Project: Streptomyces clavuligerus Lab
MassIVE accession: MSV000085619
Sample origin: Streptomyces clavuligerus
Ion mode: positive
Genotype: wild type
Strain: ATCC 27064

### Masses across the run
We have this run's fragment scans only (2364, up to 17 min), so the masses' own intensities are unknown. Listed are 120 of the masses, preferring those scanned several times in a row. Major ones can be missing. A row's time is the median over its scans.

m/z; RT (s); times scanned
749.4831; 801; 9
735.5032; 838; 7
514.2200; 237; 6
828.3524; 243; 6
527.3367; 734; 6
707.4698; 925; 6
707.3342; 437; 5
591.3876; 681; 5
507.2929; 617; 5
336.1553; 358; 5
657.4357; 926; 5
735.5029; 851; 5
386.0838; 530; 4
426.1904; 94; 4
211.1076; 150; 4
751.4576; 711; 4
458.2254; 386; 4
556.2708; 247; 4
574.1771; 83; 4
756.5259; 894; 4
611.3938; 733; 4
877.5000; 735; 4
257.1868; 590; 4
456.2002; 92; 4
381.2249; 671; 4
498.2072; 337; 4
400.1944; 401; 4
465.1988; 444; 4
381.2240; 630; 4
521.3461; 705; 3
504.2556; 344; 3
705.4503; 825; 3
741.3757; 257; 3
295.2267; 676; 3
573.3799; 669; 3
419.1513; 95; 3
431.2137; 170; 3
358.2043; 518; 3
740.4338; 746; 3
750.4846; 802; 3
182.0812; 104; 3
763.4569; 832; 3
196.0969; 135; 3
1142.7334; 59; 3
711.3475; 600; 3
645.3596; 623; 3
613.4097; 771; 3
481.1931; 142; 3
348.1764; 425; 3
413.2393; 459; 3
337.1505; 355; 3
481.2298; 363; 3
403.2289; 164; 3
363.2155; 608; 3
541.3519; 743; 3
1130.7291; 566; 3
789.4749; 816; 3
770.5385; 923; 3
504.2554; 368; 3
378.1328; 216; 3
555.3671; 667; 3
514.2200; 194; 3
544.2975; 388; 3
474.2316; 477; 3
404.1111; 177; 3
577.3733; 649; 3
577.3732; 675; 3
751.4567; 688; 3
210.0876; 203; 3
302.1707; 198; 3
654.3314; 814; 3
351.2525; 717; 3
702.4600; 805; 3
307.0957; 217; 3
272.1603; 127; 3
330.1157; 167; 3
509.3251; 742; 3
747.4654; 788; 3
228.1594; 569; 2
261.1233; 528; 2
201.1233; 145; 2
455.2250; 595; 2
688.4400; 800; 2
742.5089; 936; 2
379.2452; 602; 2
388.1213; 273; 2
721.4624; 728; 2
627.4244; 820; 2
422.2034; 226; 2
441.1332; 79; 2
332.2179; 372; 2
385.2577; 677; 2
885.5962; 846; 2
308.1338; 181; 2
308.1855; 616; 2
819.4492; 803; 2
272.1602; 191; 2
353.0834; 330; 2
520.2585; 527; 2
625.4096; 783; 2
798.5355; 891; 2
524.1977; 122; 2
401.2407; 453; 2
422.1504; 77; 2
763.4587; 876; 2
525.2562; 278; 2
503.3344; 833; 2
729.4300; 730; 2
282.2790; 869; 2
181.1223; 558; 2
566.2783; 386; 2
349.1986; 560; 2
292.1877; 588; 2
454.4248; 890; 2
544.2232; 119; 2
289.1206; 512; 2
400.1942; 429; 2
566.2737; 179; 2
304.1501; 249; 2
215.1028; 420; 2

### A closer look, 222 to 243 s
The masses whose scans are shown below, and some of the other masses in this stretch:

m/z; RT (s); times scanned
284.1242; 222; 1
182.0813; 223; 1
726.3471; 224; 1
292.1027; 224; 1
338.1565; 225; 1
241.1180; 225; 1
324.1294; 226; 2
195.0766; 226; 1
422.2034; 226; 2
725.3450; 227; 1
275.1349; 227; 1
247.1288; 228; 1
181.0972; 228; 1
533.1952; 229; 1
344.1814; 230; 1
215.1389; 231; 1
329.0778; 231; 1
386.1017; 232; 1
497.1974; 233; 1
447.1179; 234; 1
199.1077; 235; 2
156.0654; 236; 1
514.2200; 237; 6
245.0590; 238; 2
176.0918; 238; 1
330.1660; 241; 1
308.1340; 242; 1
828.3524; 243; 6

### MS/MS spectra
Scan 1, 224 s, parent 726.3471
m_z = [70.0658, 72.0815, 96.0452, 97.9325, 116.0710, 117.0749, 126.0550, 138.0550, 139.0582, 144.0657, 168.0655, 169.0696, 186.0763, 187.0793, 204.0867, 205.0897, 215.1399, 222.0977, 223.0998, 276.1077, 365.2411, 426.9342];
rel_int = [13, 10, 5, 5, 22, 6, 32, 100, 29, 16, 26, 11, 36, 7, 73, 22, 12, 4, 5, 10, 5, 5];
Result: Low-mass fragments fit 168.0655 C8H10NO3+, 144.0657 C6H10NO3+, 138.0550 C7H8NO2+, 126.0550 C6H8NO2+, 116.0710 C5H10NO2+.

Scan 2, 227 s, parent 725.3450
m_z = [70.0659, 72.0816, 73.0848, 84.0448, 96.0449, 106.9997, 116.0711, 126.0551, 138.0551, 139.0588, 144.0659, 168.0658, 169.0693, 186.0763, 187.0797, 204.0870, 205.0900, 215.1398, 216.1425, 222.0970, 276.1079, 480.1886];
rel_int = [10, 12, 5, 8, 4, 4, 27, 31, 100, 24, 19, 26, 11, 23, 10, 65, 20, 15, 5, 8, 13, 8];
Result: Low-mass fragments fit 168.0658 C8H10NO3+, 144.0659 C6H10NO3+, 138.0551 C7H8NO2+, 126.0551 C6H8NO2+, 116.0711 C5H10NO2+, 84.0448 C4H6NO+.

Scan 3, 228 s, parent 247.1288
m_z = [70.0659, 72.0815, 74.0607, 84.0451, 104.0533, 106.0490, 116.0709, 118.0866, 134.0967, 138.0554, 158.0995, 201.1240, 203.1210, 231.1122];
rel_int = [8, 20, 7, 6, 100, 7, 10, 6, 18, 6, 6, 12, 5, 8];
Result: Ion formula probably C10H19N2O5+. Much of the strong signal is not assigned to this ion.

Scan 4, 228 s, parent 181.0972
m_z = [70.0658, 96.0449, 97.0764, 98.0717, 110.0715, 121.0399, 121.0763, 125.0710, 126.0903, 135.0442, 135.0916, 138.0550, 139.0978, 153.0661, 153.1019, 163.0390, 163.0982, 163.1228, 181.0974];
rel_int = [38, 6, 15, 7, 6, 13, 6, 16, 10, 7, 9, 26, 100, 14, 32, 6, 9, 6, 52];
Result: The ion is C9H13N2O2+. Confidence 0.96.
Annotated peaks:
  m/z 70.0658 C4H8N+
  m/z 96.0449 C5H6NO+
  m/z 97.0764 C5H9N2+
  m/z 121.0399 C6H5N2O+
  m/z 121.0763 C7H9N2+
  m/z 125.0710 C6H9N2O+
  m/z 135.0442 C8H7O2+
  m/z 135.0916 C8H11N2+
  m/z 138.0550 C7H8NO2+
  m/z 153.0661 C7H9N2O2+
  m/z 153.1019 C8H13N2O+
  m/z 181.0974 precursor

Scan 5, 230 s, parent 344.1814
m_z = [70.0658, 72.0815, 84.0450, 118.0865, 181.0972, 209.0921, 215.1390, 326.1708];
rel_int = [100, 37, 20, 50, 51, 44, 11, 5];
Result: Likely formula C15H25N3O6 ([M+H]+, ion C15H26N3O6+). Confidence 1.00.
Annotated peaks:
  m/z 70.0658 C4H8N+
  m/z 72.0815 C4H10N+
  m/z 84.0450 C4H6NO+
  m/z 118.0865 C5H12NO2+
  m/z 181.0972 C9H13N2O2+
  m/z 209.0921 C10H13N2O3+
  m/z 215.1390 C10H19N2O3+
  m/z 326.1708 C15H24N3O5+
Possible structures for C15H25N3O6 [M+H]+ (probability):
  Glu-Pro-Val, CC(C)C(NC(=O)C1CCCN1C(=O)C(N)CCC(=O)O)C(=O)O, p=25%
  Glu-Val-Pro, CC(C)C(NC(=O)C(N)CCC(=O)O)C(=O)N1CCCC1C(=O)O, p=12%
  something else, p=63%

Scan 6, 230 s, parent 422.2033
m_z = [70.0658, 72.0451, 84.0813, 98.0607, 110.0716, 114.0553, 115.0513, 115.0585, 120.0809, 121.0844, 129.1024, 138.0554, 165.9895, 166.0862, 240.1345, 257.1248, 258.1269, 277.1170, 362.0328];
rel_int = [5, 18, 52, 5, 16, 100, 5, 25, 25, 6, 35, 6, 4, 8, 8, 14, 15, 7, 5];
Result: Ion formula probably C19H28N5O6+. This spectrum alone may not be enough to confirm it. Confidence 0.60.
Annotated peaks:
  m/z 70.0658 C4H8N+
  m/z 72.0451 C3H6NO+
  m/z 84.0813 C5H10N+
  m/z 98.0607 C5H8NO+
  m/z 110.0716 C5H8N3+
  m/z 114.0553 C5H8NO2+
  m/z 115.0513 C4H7N2O2+
  m/z 120.0809 C8H10N+
  m/z 129.1024 C6H13N2O+
  m/z 138.0554 C7H8NO2+
  m/z 166.0862 C9H12NO2+
  m/z 240.1345 C11H18N3O3+
  m/z 257.1248 C10H17N4O4+

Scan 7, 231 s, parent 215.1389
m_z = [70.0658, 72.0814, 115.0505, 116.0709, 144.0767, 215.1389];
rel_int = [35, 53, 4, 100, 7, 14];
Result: [M+H]+ of C10H18N2O3; probably Valylproline, CC(C)C(N)C(=O)N1CCCC1C(=O)O or a near isomer. Confidence 0.76.
Annotated peaks:
  m/z 70.0658 C4H8N+
  m/z 72.0814 C4H10N+
  m/z 115.0505 C4H7N2O2+
  m/z 116.0709 C5H10NO2+
  m/z 215.1389 precursor

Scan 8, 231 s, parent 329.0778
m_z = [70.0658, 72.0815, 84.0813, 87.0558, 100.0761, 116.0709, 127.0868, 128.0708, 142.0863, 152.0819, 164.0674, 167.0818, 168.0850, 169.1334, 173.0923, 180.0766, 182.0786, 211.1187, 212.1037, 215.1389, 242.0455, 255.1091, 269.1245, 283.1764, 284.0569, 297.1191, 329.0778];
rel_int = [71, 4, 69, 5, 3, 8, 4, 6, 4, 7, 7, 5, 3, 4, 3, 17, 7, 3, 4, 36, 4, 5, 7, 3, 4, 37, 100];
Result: Likely formula C11H18N2O6S ([M+Na]+, ion C11H18N2NaO6S+). This ion alone may not settle the call. Confidence 0.78.
Annotated peaks:
  m/z 70.0658 C4H8N+
  m/z 72.0815 C4H10N+
  m/z 84.0813 C5H10N+
  m/z 87.0558 C3H7N2O+
  m/z 100.0761 C5H10NO+
  m/z 116.0709 C5H10NO2+
  m/z 127.0868 C6H11N2O+
  m/z 128.0708 C6H10NO2+
  m/z 142.0863 C7H12NO2+
  m/z 164.0674 C7H11NNaO2+
  m/z 167.0818 C8H11N2O2+
  m/z 168.0850 C9H14NS+
  m/z 169.1334 C9H17N2O+
  m/z 173.0923 C7H13N2O3+
  m/z 182.0786 C7H13NNaO3+
  m/z 242.0455 C8H13NNaO4S+
  m/z 284.0569 C10H15NNaO5S+
  m/z 329.0778 precursor

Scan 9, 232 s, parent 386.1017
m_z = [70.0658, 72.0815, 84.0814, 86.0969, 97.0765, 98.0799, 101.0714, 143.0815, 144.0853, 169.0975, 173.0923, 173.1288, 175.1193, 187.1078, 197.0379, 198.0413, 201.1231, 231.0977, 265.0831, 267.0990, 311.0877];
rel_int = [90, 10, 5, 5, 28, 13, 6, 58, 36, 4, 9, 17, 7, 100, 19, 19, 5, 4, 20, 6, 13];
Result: Low-mass fragments fit 173.1288 C8H17N2O2+, 173.0923 C7H13N2O3+, 143.0815 C6H11N2O2+, 101.0714 C4H9N2O+, 97.0765 C5H9N2+.

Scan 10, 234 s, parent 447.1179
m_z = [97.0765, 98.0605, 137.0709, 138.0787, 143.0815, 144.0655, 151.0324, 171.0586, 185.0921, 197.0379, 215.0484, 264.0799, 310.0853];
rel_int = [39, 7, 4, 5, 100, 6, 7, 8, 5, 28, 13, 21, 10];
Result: Tentatively Cephamycin C, COC1(NC(=O)CCCC(N)C(=O)O)C(=O)N2C(C(=O)O)=C(COC(N)=O)CSC21 (C16H22N4O9S, [M+H]+). Confidence 0.69.
Annotated peaks:
  m/z 97.0765 C5H9N2+
  m/z 98.0605 C5H8NO+
  m/z 137.0709 C7H9N2O+
  m/z 143.0815 C6H11N2O2+
  m/z 144.0655 C6H10NO3+
  m/z 151.0324 C7H7N2S+
  m/z 171.0586 C7H11N2OS+
  m/z 185.0921 C8H13N2O3+
  m/z 215.0484 C8H11N2O3S+
  m/z 264.0799 C12H14N3O2S+
  m/z 310.0853 C13H16N3O4S+
Possible structures for C16H22N4O9S [M+H]+ (probability):
  Cephamycin C, COC1(NC(=O)CCCC(N)C(=O)O)C(=O)N2C(C(=O)O)=C(COC(N)=O)CSC21, p=69%
  something else, p=31%

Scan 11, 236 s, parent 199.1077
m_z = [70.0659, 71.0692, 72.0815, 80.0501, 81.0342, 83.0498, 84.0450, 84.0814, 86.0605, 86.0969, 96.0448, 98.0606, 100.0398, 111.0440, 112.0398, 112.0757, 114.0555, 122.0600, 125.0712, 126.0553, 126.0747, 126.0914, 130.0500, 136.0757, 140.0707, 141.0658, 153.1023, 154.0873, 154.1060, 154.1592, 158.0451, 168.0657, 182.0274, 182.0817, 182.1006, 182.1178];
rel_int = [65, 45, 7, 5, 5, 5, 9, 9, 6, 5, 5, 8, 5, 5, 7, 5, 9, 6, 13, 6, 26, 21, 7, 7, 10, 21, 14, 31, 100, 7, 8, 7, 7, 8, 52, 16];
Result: Ion formula probably C9H15N2O3+.

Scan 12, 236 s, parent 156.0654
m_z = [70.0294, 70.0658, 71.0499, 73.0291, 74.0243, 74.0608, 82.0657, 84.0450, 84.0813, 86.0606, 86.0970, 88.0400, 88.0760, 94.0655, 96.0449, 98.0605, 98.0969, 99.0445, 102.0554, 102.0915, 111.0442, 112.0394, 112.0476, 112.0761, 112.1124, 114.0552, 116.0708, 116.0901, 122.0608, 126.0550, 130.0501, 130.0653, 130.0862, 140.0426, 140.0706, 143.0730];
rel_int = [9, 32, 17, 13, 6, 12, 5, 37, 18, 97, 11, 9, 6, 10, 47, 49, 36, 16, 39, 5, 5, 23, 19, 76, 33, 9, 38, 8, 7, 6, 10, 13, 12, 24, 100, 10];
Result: The ion is C7H10NO3+. Confidence 1.00.
Annotated peaks:
  m/z 70.0294 C3H4NO+
  m/z 70.0658 C4H8N+
  m/z 71.0499 C4H7O+
  m/z 73.0291 C3H5O2+
  m/z 74.0243 C2H4NO2+
  m/z 74.0608 C3H8NO+
  m/z 82.0657 C5H8N+
  m/z 84.0450 C4H6NO+
  m/z 84.0813 C5H10N+
  m/z 86.0606 C4H8NO+
  m/z 88.0400 C3H6NO2+
  m/z 94.0655 C6H8N+
  m/z 96.0449 C5H6NO+
  m/z 98.0605 C5H8NO+
  m/z 99.0445 C5H7O2+
  m/z 102.0554 C4H8NO2+
  m/z 111.0442 C6H7O2+
  m/z 112.0394 C5H6NO2+
  m/z 112.0761 C6H10NO+
  m/z 114.0552 C5H8NO2+
  m/z 126.0550 C6H8NO2+
  m/z 130.0501 C5H8NO3+

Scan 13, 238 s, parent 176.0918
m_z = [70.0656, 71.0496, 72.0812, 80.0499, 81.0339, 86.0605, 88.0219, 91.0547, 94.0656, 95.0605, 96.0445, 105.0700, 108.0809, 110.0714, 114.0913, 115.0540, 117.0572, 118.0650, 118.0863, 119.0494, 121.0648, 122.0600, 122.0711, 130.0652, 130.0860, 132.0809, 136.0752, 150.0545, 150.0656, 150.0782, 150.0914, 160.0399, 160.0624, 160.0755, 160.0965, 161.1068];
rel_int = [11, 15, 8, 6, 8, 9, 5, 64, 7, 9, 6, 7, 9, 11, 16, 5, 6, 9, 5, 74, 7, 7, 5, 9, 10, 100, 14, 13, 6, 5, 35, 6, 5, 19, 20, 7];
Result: Likely formula C7H13NO4 ([M+H]+, ion C7H14NO4+). Much of the strong signal is not assigned to this ion.

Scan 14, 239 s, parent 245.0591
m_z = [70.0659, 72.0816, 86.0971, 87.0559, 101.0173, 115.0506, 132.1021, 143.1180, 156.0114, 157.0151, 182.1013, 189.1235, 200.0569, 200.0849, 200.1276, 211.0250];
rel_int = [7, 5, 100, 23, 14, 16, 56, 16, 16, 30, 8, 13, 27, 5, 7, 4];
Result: Likely formula C9H12N2O4S ([M+H]+, ion C9H13N2O4S+).

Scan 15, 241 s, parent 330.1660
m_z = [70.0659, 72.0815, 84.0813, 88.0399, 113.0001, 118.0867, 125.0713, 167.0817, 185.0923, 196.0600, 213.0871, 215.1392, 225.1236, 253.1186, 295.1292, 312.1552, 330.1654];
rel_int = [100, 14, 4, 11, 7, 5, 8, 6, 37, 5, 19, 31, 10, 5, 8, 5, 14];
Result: Tentatively Asp-Pro-Val, CC(C)C(NC(=O)C1CCCN1C(=O)C(N)CC(=O)O)C(=O)O or a related isomer (C14H23N3O6, [M+H]+). Confidence 0.68. Class: Carboxylic acids and derivatives.
Annotated peaks:
  m/z 70.0659 C4H8N+
  m/z 72.0815 C4H10N+
  m/z 84.0813 C5H10N+
  m/z 88.0399 C3H6NO2+
  m/z 118.0867 C5H12NO2+
  m/z 125.0713 C6H9N2O+
  m/z 167.0817 C8H11N2O2+
  m/z 185.0923 C8H13N2O3+
  m/z 196.0600 C9H10NO4+
  m/z 213.0871 C9H13N2O4+
  m/z 215.1392 C10H19N2O3+
  m/z 225.1236 C11H17N2O3+
  m/z 253.1186 C12H17N2O4+
  m/z 295.1292 C14H19N2O5+
  m/z 312.1552 C14H22N3O5+
  m/z 330.1654 precursor

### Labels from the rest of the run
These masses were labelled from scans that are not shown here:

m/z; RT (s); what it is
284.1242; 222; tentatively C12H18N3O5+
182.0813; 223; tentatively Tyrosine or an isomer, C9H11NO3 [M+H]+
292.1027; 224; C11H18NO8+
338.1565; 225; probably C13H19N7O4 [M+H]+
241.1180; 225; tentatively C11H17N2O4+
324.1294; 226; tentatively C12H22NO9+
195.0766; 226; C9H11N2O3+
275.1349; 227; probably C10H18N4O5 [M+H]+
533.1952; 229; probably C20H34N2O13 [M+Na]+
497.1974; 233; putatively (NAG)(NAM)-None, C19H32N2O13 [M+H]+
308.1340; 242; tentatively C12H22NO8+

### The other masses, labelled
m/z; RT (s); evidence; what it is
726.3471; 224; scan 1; unassigned
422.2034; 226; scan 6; tentatively C19H28N5O6+
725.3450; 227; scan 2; unassigned
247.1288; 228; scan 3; tentatively C10H19N2O5+ (the spectrum may be mixed)
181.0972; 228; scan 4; C9H13N2O2+
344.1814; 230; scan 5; probably C15H25N3O6 [M+H]+
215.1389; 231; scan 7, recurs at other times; likely Valylproline or an isomer, C10H18N2O3 [M+H]+ (perhaps background, or a peak's tail)
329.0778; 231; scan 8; probably C11H18N2O6S [M+Na]+
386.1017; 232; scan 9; unassigned
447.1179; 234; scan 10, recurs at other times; tentatively Cephamycin C, C16H22N4O9S [M+H]+ (perhaps background, or a peak's tail)
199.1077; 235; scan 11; tentatively C9H15N2O3+
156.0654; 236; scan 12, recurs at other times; C7H10NO3+ (perhaps background, or a peak's tail)
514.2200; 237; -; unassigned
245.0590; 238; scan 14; probably C9H12N2O4S [M+H]+
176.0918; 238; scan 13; probably C7H13NO4 [M+H]+ (the spectrum may be mixed)
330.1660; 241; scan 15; tentatively Asp-Pro-Val or an isomer, C14H23N3O6 [M+H]+
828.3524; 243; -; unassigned